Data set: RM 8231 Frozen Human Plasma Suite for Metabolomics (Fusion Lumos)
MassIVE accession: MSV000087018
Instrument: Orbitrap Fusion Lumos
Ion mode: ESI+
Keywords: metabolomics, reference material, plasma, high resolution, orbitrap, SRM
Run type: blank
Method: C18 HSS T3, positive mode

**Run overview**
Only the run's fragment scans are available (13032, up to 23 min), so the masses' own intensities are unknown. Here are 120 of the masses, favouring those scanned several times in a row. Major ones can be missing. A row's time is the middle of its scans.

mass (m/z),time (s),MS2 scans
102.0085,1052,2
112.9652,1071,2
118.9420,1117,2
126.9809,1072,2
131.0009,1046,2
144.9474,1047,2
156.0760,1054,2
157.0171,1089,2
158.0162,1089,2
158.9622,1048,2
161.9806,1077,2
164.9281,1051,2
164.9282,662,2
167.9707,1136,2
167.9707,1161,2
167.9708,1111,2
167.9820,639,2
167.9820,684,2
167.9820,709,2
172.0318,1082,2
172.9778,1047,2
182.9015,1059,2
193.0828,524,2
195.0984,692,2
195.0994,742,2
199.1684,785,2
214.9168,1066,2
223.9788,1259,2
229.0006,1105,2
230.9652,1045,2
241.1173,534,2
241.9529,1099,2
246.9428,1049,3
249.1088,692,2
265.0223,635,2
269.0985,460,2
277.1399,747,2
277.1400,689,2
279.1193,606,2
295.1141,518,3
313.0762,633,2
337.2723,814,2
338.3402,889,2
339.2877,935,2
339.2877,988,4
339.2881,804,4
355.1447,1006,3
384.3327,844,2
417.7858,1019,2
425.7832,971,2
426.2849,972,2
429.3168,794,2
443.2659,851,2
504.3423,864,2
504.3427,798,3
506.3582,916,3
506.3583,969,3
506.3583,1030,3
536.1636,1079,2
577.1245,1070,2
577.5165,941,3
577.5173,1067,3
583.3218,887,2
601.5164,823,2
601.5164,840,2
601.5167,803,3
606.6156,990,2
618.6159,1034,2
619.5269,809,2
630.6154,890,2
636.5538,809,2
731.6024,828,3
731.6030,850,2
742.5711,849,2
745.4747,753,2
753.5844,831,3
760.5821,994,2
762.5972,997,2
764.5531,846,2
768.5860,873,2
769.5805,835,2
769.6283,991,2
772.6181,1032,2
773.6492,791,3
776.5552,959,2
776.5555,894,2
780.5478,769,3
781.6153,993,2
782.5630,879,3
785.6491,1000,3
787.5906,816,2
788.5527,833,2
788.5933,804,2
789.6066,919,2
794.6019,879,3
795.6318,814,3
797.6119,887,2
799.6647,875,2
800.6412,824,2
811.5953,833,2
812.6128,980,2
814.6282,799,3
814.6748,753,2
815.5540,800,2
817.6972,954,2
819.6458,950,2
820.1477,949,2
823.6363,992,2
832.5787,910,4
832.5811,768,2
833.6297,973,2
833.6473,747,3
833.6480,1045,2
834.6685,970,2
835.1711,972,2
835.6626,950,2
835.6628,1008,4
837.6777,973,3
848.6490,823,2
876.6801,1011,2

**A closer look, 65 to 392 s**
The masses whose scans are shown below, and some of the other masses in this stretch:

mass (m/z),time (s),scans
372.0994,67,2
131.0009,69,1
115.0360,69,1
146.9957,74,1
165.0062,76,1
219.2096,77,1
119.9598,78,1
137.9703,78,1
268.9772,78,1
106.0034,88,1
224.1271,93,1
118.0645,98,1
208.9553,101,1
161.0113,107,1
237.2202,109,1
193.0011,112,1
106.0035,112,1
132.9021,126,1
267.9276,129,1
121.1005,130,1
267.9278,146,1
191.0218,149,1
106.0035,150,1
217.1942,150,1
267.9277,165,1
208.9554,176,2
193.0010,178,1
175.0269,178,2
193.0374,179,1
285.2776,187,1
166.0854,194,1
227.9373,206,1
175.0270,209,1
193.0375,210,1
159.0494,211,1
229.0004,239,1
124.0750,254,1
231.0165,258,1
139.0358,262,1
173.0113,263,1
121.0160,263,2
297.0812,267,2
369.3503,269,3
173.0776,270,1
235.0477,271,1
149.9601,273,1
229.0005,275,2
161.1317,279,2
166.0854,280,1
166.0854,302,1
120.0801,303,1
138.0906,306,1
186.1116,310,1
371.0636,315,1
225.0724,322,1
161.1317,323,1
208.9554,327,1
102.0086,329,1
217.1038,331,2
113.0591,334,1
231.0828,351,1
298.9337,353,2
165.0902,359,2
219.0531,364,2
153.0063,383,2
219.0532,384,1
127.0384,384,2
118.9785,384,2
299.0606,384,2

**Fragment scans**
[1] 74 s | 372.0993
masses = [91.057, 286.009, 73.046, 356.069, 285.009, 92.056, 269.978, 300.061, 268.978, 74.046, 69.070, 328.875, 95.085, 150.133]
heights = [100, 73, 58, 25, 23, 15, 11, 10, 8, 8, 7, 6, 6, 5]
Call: Small ions: 95.085 C7H11+, 69.070 C5H9+.

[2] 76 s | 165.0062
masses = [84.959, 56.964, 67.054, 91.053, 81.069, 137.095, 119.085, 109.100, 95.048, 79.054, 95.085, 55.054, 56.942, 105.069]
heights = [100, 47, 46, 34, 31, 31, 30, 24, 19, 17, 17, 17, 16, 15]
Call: Not annotated.

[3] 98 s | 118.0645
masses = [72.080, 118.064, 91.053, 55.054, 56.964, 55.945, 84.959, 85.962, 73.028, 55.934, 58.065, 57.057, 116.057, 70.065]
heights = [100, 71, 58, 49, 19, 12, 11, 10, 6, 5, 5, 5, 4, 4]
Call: Tentative composition C8H8N+.

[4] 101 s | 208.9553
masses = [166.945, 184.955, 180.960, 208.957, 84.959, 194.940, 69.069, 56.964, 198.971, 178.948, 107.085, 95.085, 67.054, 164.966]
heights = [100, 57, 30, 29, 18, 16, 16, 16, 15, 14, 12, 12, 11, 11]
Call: Neutral losses: CO to 180.960, C2H2O to 166.945, CO2 to 164.966.

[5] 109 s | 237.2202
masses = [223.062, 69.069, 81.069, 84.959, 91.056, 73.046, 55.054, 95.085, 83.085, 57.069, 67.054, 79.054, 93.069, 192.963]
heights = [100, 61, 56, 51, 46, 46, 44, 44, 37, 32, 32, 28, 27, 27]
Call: The ion is C16H29O+.
Fragment ions:
95.085: C7H11+
93.069: C7H9+
83.085: C6H11+
81.069: C6H9+
79.054: C6H7+
69.069: C5H9+
67.054: C5H7+
57.069: C4H9+
55.054: C4H7+

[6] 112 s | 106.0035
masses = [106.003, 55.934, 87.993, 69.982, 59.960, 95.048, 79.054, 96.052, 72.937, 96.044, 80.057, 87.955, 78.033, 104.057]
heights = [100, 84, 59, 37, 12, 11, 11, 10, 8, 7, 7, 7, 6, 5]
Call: Neutral losses: H2O to 87.993, 2 H2O to 69.982, C2H6O to 59.960.

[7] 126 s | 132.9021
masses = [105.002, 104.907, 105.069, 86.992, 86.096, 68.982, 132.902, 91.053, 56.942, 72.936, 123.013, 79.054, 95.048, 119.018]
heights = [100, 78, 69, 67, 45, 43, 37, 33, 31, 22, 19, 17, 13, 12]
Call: Neutral losses: CO to 104.907.

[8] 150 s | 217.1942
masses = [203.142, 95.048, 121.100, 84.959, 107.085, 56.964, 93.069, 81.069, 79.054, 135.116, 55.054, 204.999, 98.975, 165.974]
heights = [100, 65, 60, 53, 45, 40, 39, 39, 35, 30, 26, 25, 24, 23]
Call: Tentative composition C16H25+. This spectrum alone may not be enough to confirm it.
Fragment ions:
135.116: C10H15+ loss of C6H10
121.100: C9H13+ loss of C7H12
107.085: C8H11+
93.069: C7H9+
81.069: C6H9+
79.054: C6H7+
55.054: C4H7+

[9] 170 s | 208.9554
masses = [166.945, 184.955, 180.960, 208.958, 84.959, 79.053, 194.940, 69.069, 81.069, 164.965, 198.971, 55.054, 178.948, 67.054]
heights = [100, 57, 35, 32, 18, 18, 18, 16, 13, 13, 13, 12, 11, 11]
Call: Neutral losses: CO to 180.960, C2H2O to 166.945, CO2 to 164.965.

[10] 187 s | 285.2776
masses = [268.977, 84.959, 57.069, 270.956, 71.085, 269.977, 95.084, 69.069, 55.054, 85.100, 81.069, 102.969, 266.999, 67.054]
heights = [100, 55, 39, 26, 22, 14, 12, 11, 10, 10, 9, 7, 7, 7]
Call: The ion is C18H37O2+. Some main peaks are unassigned, so the spectrum may be mixed.

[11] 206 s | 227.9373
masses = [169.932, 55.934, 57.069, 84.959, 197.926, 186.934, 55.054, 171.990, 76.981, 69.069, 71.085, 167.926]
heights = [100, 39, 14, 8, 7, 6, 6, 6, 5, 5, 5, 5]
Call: Likely inorganic or metal-containing ion.

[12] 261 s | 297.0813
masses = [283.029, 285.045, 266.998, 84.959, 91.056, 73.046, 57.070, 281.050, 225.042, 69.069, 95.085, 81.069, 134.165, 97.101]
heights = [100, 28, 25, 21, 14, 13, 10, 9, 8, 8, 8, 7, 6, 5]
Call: Small ions: 95.085 C7H11+, 81.069 C6H9+, 69.069 C5H9+, 57.070 C4H9+.

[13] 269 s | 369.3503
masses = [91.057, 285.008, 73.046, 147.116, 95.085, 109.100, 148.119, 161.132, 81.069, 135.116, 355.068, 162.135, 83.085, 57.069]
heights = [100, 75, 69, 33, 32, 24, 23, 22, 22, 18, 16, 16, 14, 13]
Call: The ion is C27H45+. This scan alone may not settle the call. Some main peaks are unassigned, so the spectrum may be mixed.

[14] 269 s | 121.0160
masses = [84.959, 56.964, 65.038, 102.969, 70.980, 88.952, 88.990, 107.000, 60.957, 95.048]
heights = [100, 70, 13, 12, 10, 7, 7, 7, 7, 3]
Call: Probably not a sample metabolite as such: calcium adduct ion, CaC2H9O3+.

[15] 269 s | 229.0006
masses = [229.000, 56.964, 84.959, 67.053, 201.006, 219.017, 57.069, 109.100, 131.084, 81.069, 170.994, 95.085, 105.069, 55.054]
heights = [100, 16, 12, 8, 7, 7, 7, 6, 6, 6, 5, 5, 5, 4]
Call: Neutral losses: CO to 201.006.

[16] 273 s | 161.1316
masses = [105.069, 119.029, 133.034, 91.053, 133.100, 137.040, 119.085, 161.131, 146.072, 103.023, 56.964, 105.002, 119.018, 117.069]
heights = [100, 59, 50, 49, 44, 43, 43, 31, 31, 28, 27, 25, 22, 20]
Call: The ion is C12H17+.

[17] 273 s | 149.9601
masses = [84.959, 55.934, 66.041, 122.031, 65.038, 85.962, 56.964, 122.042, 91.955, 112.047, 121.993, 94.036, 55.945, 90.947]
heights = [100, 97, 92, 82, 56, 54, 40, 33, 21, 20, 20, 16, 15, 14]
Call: Not annotated.

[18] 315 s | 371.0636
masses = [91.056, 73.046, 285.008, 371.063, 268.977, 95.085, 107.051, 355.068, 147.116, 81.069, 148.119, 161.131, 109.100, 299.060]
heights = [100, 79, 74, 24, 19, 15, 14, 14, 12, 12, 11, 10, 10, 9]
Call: Likely siloxane background ion.

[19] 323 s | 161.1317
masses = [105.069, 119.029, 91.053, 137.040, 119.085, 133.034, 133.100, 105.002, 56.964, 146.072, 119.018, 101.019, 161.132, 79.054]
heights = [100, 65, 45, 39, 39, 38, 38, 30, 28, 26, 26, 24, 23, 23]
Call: Tentative composition C12H17+. Some main peaks are unassigned, so the spectrum may be mixed.

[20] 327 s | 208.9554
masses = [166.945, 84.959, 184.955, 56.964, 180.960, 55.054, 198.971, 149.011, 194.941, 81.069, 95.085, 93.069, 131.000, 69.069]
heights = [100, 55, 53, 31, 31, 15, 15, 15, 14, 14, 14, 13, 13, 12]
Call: Neutral losses: CO to 180.960, C2H2O to 166.945.

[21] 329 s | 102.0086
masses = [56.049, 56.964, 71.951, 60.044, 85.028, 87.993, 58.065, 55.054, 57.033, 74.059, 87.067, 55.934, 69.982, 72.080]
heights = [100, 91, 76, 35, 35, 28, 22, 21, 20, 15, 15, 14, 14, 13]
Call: Neutral losses: CH4O to 69.982.

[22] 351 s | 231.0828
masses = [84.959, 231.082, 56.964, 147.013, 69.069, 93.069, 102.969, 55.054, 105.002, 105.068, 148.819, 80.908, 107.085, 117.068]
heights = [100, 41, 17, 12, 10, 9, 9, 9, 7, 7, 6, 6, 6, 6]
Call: The ion is C8H16NaO6+. This ion alone may not settle the call. Some main peaks are unassigned, so the spectrum may be mixed.

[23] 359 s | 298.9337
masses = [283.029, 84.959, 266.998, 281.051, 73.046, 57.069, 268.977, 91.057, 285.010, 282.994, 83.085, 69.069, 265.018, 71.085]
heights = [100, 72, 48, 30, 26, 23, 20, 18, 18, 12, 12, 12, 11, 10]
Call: Small ions: 83.085 C6H11+, 71.085 C5H11+, 69.069 C5H9+, 57.069 C4H9+.

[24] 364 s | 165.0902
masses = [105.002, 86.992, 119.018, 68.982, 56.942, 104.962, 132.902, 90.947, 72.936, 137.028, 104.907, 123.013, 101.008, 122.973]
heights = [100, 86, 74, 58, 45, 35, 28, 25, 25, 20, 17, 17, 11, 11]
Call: Tentative composition C10H13O2+. This spectrum alone may not be enough to confirm it. Some main peaks are unassigned, so the spectrum may be mixed.

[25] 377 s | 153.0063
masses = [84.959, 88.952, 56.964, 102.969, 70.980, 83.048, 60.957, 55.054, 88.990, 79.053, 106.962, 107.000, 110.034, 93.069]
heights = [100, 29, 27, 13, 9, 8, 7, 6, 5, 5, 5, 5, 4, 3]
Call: Not annotated.

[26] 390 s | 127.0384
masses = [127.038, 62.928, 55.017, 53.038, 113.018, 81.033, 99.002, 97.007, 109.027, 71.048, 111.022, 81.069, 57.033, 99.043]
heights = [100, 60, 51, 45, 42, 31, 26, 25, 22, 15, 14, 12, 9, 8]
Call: The ion is C6H7O3+.

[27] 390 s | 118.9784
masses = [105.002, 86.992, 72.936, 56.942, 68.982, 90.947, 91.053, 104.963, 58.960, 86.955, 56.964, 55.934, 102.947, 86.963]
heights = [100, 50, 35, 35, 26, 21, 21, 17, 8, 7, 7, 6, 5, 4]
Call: Probably not a sample metabolite as such: iron adduct ion, FeC2H7O2+.

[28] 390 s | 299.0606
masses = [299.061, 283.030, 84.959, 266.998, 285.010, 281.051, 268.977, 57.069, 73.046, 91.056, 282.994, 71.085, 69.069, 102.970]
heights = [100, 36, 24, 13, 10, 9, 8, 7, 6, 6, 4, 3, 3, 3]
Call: Small ions: 71.085 C5H11+, 69.069 C5H9+, 57.069 C4H9+.

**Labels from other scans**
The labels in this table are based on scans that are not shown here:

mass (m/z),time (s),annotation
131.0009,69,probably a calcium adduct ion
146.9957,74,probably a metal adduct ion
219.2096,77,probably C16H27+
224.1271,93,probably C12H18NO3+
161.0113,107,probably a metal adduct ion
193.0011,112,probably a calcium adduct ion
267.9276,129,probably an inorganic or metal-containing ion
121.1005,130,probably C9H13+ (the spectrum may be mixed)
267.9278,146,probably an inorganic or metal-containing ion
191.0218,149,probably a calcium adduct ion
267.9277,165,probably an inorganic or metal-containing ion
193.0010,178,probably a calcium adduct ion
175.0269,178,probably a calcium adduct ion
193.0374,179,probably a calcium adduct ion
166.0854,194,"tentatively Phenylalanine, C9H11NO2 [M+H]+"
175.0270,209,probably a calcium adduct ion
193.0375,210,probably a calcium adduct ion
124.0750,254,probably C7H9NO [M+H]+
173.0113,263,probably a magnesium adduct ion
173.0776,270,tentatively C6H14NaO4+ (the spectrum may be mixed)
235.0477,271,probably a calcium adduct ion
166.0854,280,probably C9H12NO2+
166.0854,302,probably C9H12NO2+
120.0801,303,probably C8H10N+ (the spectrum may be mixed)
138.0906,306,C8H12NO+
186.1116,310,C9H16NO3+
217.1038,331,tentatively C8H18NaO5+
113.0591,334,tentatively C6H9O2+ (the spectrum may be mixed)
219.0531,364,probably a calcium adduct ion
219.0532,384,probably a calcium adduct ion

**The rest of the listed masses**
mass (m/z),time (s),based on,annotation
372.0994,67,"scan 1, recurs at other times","unlabelled (perhaps background, or a peak's tail)"
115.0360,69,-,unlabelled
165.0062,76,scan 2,unlabelled
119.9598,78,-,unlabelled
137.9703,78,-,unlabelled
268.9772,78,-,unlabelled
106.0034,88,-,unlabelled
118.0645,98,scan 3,tentatively C8H8N+
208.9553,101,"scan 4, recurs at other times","unlabelled (perhaps background, or a peak's tail)"
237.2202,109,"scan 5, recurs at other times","C16H29O+ (perhaps background, or a peak's tail)"
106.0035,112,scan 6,unlabelled
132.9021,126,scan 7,unlabelled
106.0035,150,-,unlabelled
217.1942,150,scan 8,tentatively C16H25+
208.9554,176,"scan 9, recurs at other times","unlabelled (perhaps background, or a peak's tail)"
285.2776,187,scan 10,probably C18H37O2+ (the spectrum may be mixed)
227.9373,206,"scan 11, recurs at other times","probably an inorganic or metal-containing ion (perhaps background, or a peak's tail)"
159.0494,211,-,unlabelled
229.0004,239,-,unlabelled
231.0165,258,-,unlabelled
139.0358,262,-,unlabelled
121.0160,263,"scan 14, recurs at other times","probably a calcium adduct ion (perhaps background, or a peak's tail)"
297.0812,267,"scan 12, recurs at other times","unlabelled (perhaps background, or a peak's tail)"
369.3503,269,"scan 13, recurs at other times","probably C27H45+ (the spectrum may be mixed) (perhaps background, or a peak's tail)"
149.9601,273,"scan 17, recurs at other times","unlabelled (perhaps background, or a peak's tail)"
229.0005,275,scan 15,unlabelled
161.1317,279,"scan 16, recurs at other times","probably C12H17+ (perhaps background, or a peak's tail)"
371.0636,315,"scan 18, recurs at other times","probably a siloxane background ion (perhaps background, or a peak's tail)"
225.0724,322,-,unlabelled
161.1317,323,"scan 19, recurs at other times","tentatively C12H17+ (the spectrum may be mixed) (perhaps background, or a peak's tail)"
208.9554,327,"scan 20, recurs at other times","unlabelled (perhaps background, or a peak's tail)"
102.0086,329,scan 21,unlabelled
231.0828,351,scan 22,probably C8H16NaO6+ (the spectrum may be mixed)
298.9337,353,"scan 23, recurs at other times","unlabelled (perhaps background, or a peak's tail)"
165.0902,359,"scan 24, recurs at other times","tentatively C10H13O2+ (the spectrum may be mixed) (perhaps background, or a peak's tail)"
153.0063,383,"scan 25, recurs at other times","unlabelled (perhaps background, or a peak's tail)"
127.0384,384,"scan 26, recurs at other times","probably C6H7O3+ (perhaps background, or a peak's tail)"
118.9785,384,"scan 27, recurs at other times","probably an iron adduct ion (perhaps background, or a peak's tail)"
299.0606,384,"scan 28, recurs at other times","unlabelled (perhaps background, or a peak's tail)"